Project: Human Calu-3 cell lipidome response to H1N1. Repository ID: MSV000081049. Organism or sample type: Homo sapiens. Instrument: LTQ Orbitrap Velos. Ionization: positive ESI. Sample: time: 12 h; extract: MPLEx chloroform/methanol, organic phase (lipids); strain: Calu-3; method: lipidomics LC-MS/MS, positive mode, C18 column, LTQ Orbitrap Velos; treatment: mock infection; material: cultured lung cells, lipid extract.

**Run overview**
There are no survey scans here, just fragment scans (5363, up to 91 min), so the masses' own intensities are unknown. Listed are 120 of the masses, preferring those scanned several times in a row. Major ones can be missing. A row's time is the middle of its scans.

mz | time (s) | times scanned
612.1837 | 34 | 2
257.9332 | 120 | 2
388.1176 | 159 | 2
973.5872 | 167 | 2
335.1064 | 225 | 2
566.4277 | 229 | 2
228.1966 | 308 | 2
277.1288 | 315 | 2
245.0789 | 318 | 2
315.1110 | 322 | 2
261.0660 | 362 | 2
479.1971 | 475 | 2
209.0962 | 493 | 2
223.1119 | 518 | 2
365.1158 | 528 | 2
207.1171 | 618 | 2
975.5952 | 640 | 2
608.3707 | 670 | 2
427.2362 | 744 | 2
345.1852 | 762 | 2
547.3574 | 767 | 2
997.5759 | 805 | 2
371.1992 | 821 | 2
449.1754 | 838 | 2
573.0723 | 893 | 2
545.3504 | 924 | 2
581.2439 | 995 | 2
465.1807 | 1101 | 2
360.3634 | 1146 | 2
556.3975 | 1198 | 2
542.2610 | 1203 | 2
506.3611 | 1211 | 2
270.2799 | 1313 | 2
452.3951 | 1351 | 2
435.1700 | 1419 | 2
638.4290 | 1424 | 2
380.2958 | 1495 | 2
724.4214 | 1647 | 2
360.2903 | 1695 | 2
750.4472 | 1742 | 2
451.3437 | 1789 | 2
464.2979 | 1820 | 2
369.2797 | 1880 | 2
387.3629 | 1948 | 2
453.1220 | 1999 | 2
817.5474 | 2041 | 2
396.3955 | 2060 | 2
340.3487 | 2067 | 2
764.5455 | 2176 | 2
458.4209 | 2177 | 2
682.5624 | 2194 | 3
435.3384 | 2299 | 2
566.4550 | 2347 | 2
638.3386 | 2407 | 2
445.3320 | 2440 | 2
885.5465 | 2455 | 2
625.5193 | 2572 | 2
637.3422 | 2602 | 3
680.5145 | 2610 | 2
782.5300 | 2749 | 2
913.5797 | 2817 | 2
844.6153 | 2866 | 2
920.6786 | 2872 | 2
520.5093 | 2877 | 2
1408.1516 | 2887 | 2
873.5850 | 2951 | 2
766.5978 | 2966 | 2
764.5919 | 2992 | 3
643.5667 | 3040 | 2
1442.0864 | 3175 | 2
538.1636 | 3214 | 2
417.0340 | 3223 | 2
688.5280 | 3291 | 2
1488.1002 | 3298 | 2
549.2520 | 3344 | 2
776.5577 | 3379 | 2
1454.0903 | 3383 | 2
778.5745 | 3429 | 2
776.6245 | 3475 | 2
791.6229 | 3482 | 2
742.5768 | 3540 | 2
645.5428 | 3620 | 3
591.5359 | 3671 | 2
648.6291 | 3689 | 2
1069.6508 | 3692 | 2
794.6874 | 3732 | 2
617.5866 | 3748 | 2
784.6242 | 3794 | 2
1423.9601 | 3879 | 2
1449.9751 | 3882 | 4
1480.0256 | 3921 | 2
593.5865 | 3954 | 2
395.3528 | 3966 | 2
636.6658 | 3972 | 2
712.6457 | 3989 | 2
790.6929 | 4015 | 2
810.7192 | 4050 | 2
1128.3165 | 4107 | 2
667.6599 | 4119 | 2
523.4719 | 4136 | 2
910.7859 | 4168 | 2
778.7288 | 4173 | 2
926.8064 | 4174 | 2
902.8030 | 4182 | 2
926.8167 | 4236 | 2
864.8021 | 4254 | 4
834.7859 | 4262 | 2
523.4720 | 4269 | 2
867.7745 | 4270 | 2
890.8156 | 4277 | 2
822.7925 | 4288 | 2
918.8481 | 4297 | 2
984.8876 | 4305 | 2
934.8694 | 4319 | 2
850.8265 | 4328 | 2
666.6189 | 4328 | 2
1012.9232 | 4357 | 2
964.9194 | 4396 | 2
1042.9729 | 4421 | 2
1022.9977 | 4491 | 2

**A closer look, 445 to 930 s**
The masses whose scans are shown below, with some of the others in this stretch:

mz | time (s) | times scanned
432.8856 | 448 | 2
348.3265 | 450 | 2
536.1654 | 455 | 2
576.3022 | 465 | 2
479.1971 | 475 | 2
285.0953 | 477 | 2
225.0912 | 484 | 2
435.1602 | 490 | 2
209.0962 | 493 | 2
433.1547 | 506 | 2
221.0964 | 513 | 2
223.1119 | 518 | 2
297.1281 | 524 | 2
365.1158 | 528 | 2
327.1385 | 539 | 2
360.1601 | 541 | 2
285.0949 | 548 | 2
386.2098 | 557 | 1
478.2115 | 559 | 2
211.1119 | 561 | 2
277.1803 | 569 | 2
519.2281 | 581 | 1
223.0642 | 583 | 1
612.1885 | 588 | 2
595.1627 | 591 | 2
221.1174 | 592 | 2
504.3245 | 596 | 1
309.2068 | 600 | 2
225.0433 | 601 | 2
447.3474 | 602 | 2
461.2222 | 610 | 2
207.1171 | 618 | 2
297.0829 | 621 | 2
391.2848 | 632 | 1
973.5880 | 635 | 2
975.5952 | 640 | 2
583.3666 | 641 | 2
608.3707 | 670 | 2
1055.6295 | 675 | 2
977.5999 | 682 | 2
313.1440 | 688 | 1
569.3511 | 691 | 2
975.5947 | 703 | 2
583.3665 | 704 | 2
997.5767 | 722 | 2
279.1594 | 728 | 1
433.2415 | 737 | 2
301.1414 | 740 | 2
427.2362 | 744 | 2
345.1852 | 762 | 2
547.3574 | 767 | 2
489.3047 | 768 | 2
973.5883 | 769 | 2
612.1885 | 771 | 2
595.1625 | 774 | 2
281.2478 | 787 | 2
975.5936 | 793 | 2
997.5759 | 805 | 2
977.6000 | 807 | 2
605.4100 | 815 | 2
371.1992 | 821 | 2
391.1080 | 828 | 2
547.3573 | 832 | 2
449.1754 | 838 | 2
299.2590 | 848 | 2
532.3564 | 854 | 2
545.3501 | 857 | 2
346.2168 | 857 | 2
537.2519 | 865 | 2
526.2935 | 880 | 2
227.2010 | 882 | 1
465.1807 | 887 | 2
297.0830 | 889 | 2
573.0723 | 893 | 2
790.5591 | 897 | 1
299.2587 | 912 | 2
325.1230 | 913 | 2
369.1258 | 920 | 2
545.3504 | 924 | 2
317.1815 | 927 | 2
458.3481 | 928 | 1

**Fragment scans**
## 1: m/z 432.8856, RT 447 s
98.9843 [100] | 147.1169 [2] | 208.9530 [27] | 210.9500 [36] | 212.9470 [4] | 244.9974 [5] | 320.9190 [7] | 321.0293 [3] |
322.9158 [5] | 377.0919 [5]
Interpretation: Reads as inorganic or metal-containing ion. Confidence 0.80.

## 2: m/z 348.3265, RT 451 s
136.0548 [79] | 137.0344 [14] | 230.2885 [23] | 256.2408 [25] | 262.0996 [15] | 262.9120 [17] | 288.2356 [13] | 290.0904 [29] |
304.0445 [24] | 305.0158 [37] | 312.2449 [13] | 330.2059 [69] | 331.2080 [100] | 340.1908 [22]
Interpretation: The ion is C23H42NO+. This scan alone may not settle the call.

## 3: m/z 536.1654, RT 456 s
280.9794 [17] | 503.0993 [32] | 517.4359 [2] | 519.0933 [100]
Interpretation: Reads as siloxane background ion. This scan alone may not settle the call. Confidence 0.93.

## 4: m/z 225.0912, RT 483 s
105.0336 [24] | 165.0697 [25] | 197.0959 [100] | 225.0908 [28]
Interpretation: The ion is C15H13O2+. Confidence 1.00.
Assigned peaks: 105.0336 C7H5O+; 165.0697 C13H9+; 197.0959 C14H13O+; 225.0908 C15H13O2+ precursor

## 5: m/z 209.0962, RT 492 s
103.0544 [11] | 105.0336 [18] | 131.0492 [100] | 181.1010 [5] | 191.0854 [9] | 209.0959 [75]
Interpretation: [M+H]+ of Chalcone (C15H12O); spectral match. O=C(C=Cc1ccccc1)c1ccccc1. Class: Phenylpropanoids and polyketides > Linear 1,3-diarylpropanoids.
Assigned peaks: 103.0544 C8H7+ from *C=Cc1ccccc1; 105.0336 C7H5O+ benzoyl; 131.0492 C9H7O+; 181.1010 C14H13+; 191.0854 C15H11+; 209.0959 C15H13O+ precursor

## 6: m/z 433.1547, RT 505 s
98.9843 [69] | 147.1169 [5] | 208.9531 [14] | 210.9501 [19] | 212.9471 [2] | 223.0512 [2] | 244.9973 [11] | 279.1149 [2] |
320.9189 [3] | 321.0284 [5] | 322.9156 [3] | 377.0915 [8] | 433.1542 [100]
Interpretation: Losses from the precursor: C4H8 to 377.0915. Low-mass fragments fit 147.1169 C11H15+. No formula scored well. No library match.

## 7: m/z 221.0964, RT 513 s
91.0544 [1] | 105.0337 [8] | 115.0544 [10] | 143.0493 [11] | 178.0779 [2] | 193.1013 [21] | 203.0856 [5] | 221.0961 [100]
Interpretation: The ion is C16H13O+. Confidence 1.00.
Assigned peaks: 105.0337 C7H5O+; 115.0544 C9H7+; 143.0493 C10H7O+; 193.1013 C15H13+; 203.0856 C16H11+; 221.0961 C16H13O+ precursor

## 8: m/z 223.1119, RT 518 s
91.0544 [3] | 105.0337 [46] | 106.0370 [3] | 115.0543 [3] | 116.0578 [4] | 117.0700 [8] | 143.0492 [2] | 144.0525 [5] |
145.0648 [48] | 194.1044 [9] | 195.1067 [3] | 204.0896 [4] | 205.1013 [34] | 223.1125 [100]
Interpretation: Ion C16H15O+, likely [M+H]+ of C16H14O; structure open. Confidence 0.90.
Chance of each structure for C16H14O [M+H]+: Dypnone, CC(=CC(=O)c1ccccc1)c1ccccc1 (0.27); 2-methyl-1,3-diphenylprop-2-en-1-one, CC(=Cc1ccccc1)C(=O)c1ccccc1 (0.04); other (0.69)
Assigned peaks: 91.0544 C7H7+; 105.0337 C7H5O+; 115.0543 C9H7+; 117.0700 C9H9+; 143.0492 C10H7O+; 145.0648 C10H9O+; 205.1013 C16H13+; 223.1125 C16H15O+ precursor

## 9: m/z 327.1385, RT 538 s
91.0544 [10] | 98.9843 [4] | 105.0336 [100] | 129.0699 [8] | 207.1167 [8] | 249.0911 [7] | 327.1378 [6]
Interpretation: Ion C23H19O2+, likely [M+H]+ of C23H18O2; structure open. Confidence 0.95.
Chance of each structure for C23H18O2 [M+H]+: (2,5-diphenyl-2,3-dihydrofuran-4-yl)-phenylmethanone, O=C(C1=C(c2ccccc2)OC(c2ccccc2)C1)c1ccccc1 (0.10); (2-benzoyl-3-phenylcyclopropyl)-phenylmethanone, O=C(c1ccccc1)C1C(C(=O)c2ccccc2)C1c1ccccc1 (0.08); (1-benzoyl-2-phenylcyclopropyl)-phenylmethanone, O=C(c1ccccc1)C1(C(=O)c2ccccc2)CC1c1ccccc1 (0.05); other (0.77)
Assigned peaks: 91.0544 C7H7+; 105.0336 C7H5O+; 129.0699 C10H9+; 207.1167 C16H15+; 249.0911 C17H13O2+; 327.1378 C23H19O2+ precursor

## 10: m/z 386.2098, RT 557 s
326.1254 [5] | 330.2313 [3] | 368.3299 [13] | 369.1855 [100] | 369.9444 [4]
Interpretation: Formula candidates: C18H32N3O4S+, score 0.41. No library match.

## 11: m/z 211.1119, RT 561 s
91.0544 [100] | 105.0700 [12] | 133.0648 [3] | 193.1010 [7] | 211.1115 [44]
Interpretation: Ion C15H15O+, likely [M+H]+ of C15H14O; structure open. Confidence 0.99. Class: Linear 1,3-diarylpropanoids.
Assigned peaks: 91.0544 C7H7+; 105.0700 C8H9+; 193.1010 C15H13+; 211.1115 C15H15O+ precursor

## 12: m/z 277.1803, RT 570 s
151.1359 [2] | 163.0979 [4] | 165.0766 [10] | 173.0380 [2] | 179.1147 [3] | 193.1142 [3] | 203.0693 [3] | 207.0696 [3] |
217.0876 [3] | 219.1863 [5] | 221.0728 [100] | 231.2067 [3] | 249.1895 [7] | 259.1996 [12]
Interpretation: The ion is C17H25O3+. This scan alone may not settle the call. Much of the strong signal is not assigned to this ion.

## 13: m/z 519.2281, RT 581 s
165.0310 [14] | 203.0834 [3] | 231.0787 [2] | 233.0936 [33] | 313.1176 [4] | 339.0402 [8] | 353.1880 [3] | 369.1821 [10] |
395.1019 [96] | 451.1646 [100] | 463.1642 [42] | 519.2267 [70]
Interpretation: Best ion formula, uncertain: C24H41O8P2+. Confidence 0.56.
Chance of each structure for C24H40O8P2 [M+H]+: CC1(C)COP(=O)(Oc2cc(C(C)(C)C)c(OP3(=O)OCC(C)(C)CO3)cc2C(C)(C)C)OC1 (in silico) (0.15); other (0.85)
Assigned peaks: 165.0310 C5H10O4P+; 233.0936 C10H18O4P+; 339.0402 C11H17O8P2+; 369.1821 C19H30O5P+; 395.1019 C15H25O8P2+; 451.1646 C19H33O8P2+; 463.1642 C20H33O8P2+; 519.2267 C24H41O8P2+ precursor

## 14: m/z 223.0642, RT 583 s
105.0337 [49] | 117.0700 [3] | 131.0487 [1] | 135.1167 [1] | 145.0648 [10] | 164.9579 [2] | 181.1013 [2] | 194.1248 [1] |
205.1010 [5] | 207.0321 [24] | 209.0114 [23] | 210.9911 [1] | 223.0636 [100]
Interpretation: Reads as siloxane background ion. This scan alone may not settle the call. Confidence 0.93.

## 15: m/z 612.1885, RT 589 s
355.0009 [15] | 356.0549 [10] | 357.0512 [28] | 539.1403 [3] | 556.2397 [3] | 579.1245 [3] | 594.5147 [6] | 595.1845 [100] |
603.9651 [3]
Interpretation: Reads as siloxane background ion. This scan alone may not settle the call. Confidence 0.93.

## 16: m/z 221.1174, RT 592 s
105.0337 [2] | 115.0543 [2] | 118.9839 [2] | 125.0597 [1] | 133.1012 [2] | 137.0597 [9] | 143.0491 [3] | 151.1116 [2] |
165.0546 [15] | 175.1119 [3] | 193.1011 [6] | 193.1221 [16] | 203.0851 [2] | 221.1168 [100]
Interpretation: The ion is C13H17O3+. Confidence 0.99.
Assigned peaks: 105.0337 C7H5O+; 115.0543 C9H7+; 125.0597 C7H9O2+; 133.1012 C10H13+; 137.0597 C8H9O2+; 143.0491 C10H7O+; 151.1116 C10H15O+; 165.0546 C9H9O3+; 175.1119 C12H15O+; 193.1221 C12H17O2+; 221.1168 C13H17O3+ precursor

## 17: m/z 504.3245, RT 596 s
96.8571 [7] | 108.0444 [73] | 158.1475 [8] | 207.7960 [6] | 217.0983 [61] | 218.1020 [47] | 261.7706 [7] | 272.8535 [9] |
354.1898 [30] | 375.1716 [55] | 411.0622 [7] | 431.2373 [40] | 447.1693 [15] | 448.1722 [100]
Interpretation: Best ion formula, uncertain: C29H47NO4P+.

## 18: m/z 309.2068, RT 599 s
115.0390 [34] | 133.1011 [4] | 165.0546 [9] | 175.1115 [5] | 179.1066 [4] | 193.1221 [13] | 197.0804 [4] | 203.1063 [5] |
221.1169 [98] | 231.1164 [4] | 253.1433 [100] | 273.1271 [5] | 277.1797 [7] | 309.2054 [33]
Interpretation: The ion is C18H29O4+. Confidence 0.99.
Assigned peaks: 115.0390 C5H7O3+; 133.1011 C10H13+; 165.0546 C9H9O3+; 175.1115 C12H15O+; 193.1221 C12H17O2+; 197.0804 C10H13O4+; 221.1169 C13H17O3+; 253.1433 C14H21O4+; 277.1797 C17H25O3+; 309.2054 C18H29O4+ precursor

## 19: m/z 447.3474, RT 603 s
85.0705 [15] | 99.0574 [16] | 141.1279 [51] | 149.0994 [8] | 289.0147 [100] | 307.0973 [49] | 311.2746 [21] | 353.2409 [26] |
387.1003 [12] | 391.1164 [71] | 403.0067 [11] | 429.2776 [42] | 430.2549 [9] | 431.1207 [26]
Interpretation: Best ion formula, uncertain: C28H47O4+. Much of the strong signal is not assigned to this ion.

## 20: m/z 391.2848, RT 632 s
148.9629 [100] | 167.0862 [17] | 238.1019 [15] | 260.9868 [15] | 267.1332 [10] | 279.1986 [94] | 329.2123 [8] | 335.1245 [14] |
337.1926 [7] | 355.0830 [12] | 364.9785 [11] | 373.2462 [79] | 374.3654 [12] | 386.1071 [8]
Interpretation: Best ion formula, uncertain: C24H39O4+. Much of the strong signal is not assigned to this ion.

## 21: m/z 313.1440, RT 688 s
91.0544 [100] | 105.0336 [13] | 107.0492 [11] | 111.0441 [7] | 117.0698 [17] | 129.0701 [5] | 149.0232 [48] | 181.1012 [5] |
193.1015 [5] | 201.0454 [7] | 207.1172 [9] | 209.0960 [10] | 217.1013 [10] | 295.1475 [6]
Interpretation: Ion C19H21O4+, likely [M+H]+ of C19H20O4; structure open. Confidence 0.91. Class: Benzene and substituted derivatives.
Assigned peaks: 91.0544 C7H7+; 105.0336 C7H5O+; 107.0492 C7H7O+; 111.0441 C6H7O2+; 117.0698 C9H9+; 129.0701 C10H9+; 149.0232 C8H5O3+; 181.1012 C14H13+; 193.1015 C15H13+; 207.1172 C16H15+; 209.0960 C15H13O+; 217.1013 C17H13+

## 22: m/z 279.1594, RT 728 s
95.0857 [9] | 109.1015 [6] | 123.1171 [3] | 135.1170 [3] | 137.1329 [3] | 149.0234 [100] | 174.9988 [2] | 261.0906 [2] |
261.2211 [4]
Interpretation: Formula C16H22O4, ion [M+H]+. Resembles Dibutyl phthalate (CCCCOC(=O)c1ccccc1C(=O)OCCCC) but not peak for peak; possibly an isomer. Belongs to Benzenoids / Benzene and substituted derivatives.
Assigned peaks: 95.0857 C7H11+; 109.1015 C8H13+; 123.1171 C9H15+; 135.1170 C10H15+; 137.1329 C10H17+; 149.0234 C8H5O3+

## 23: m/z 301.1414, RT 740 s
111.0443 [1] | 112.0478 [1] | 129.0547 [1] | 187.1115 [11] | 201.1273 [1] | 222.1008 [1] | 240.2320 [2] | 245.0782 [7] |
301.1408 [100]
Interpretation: Ion C16H22NaO4+, likely [M+Na]+ of C16H22O4; structure open. Confidence 0.94.
Chance of each structure for C16H22O4 [M+Na]+: Diisobutyl phthalate, CC(C)COC(=O)c1ccccc1C(=O)OCC(C)C (0.37); Dibutyl terephthalate, CCCCOC(=O)c1ccc(C(=O)OCCCC)cc1 (0.09); bis(2-methylpropyl) benzene-1,4-dicarboxylate, CC(C)COC(=O)c1ccc(C(=O)OCC(C)C)cc1 (0.04); other (0.50)
Assigned peaks: 111.0443 C6H7O2+; 129.0547 C6H9O3+; 187.1115 C13H15O+; 201.1273 C14H17O+; 245.0782 C12H14NaO4+; 301.1408 C16H22NaO4+ precursor

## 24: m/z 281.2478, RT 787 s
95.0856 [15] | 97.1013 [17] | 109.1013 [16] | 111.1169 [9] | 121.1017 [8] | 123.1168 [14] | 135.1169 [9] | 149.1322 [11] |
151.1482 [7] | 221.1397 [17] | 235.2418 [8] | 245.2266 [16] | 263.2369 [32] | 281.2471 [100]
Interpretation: The ion is C18H33O2+. Confidence 1.00.
Assigned peaks: 95.0856 C7H11+; 97.1013 C7H13+; 109.1013 C8H13+; 111.1169 C8H15+; 121.1017 C9H13+; 123.1168 C9H15+; 135.1169 C10H15+; 149.1322 C11H17+; 151.1482 C11H19+; 235.2418 C17H31+; 245.2266 C18H29+; 263.2369 C18H31O+; 281.2471 C18H33O2+ precursor

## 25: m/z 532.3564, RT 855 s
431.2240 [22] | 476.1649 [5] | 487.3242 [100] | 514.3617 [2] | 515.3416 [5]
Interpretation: Formula candidates: C38H46NO+, score 0.13. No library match.

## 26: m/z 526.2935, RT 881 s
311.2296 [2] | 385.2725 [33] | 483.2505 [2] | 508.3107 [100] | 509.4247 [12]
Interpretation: Level 3: LPE 22:6 | C27H44NO7P | [M+H]+.

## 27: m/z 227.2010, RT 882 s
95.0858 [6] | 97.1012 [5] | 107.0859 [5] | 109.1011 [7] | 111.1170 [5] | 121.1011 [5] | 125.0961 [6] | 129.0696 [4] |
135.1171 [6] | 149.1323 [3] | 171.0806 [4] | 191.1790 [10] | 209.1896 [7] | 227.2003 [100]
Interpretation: The ion is C14H27O2+. Confidence 1.00.
Assigned peaks: 95.0858 C7H11+; 97.1012 C7H13+; 107.0859 C8H11+; 109.1011 C8H13+; 111.1170 C8H15+; 121.1011 C9H13+; 125.0961 C8H13O+; 149.1323 C11H17+; 191.1790 C14H23+; 209.1896 C14H25O+; 227.2003 C14H27O2+ precursor

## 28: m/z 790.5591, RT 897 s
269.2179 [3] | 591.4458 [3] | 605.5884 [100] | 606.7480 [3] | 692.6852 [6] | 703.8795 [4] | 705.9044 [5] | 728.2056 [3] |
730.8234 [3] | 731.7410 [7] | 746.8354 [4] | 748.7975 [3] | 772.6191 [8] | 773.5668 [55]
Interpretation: Best ion formula, uncertain: C42H81NO10P+. Confidence 0.53.
Assigned peaks: 605.5884 C40H77O3+

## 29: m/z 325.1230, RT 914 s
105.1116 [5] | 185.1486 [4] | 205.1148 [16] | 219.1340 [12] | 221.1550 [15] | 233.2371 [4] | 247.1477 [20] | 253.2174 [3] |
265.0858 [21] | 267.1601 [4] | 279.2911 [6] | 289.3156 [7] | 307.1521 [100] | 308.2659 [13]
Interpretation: The ion is C23H17O2+. This scan alone may not settle the call. Much of the strong signal is not assigned to this ion.

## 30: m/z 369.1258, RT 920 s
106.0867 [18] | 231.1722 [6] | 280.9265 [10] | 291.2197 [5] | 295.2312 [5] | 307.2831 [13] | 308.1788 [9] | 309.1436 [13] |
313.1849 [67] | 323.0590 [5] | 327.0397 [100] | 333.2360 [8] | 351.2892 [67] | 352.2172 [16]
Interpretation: The ion is C21H22O4P+. This scan alone may not settle the call. Much of the strong signal is not assigned to this ion.

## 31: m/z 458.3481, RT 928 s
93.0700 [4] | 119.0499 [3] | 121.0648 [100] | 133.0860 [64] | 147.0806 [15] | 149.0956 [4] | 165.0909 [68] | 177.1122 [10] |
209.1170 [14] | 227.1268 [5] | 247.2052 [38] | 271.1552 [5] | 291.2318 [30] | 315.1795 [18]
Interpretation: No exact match. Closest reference: MG 18:3 ([M+NH4]+ 370.2952), shifted by +88.0524 (+C4H8O2). So [M+NH4]+ of C25H44O6. The link is tentative.
Assigned peaks: 93.0700 C7H9+; 121.0648 C8H9O+; 147.0806 C10H11O+; 165.0909 C10H13O2+; 209.1170 C12H17O3+; 227.1268 C12H19O4+; 247.2052 C17H27O+; 271.1552 C14H23O5+; 315.1795 C16H27O6+

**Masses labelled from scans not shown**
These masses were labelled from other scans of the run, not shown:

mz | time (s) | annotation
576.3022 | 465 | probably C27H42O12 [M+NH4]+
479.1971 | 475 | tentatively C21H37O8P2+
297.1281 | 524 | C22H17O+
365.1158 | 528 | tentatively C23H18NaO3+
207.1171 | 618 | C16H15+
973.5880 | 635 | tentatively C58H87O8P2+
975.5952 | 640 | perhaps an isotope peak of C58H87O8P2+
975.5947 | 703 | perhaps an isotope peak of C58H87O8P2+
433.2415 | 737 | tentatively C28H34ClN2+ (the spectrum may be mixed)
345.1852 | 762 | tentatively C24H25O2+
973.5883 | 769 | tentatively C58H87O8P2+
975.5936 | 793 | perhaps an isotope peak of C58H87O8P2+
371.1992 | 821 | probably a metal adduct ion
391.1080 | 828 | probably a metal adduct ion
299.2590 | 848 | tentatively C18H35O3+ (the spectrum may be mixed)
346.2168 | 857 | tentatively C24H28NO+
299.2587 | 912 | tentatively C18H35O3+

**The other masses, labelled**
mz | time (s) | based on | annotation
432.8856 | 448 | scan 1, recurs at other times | probably an inorganic or metal-containing ion (perhaps background, or a peak's tail)
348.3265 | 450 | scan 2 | probably C23H42NO+
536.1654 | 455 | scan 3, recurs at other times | probably a siloxane background ion (perhaps background, or a peak's tail)
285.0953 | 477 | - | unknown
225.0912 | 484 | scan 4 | C15H13O2+
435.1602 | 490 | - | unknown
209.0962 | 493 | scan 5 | putatively Chalcone, C15H12O [M+H]+
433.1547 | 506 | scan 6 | unknown
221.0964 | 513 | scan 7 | C16H13O+
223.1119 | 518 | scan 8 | probably C16H14O [M+H]+
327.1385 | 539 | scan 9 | probably C23H18O2 [M+H]+
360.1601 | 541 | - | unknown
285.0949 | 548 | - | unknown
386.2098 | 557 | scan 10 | unknown
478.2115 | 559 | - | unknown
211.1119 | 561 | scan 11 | probably C15H14O [M+H]+
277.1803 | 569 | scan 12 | probably C17H25O3+ (the spectrum may be mixed)
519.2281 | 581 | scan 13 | tentatively C24H41O8P2+
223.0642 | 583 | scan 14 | probably a siloxane background ion
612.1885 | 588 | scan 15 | probably a siloxane background ion
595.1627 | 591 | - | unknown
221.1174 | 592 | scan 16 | C13H17O3+
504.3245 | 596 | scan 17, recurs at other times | tentatively C29H47NO4P+ (perhaps background, or a peak's tail)
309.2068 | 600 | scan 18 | C18H29O4+
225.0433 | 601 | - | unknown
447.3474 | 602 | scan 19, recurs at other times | tentatively C28H47O4+ (the spectrum may be mixed) (perhaps background, or a peak's tail)
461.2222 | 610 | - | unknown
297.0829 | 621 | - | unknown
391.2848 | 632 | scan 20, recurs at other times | tentatively C24H39O4+ (the spectrum may be mixed) (perhaps background, or a peak's tail)
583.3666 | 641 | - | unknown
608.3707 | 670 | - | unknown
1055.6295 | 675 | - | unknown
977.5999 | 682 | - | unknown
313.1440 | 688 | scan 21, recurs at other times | probably C19H20O4 [M+H]+ (perhaps background, or a peak's tail)
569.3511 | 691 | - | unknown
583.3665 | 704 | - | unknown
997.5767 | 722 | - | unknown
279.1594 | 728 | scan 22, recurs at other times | tentatively Dibutyl phthalate or an isomer, C16H22O4 [M+H]+, usually a lab contaminant (perhaps background, or a peak's tail)
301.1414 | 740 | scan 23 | probably C16H22O4 [M+Na]+
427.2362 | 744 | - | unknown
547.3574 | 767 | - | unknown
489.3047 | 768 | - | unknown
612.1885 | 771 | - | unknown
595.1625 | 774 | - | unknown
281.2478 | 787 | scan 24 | C18H33O2+
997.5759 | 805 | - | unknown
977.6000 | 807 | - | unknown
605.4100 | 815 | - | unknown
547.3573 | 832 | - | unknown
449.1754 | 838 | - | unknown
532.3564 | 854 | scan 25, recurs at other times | unknown (perhaps background, or a peak's tail)
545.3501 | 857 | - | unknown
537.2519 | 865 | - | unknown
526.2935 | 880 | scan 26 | LPE 22:6, C27H44NO7P [M+H]+
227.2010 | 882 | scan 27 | C14H27O2+
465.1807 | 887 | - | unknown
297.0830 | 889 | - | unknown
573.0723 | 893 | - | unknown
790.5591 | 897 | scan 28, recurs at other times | tentatively C42H81NO10P+ (perhaps background, or a peak's tail)
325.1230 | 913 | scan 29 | probably C23H17O2+ (the spectrum may be mixed)
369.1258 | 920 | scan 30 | probably C21H22O4P+ (the spectrum may be mixed)
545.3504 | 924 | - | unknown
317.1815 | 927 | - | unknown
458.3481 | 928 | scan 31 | probably C25H44O6 [M+NH4]+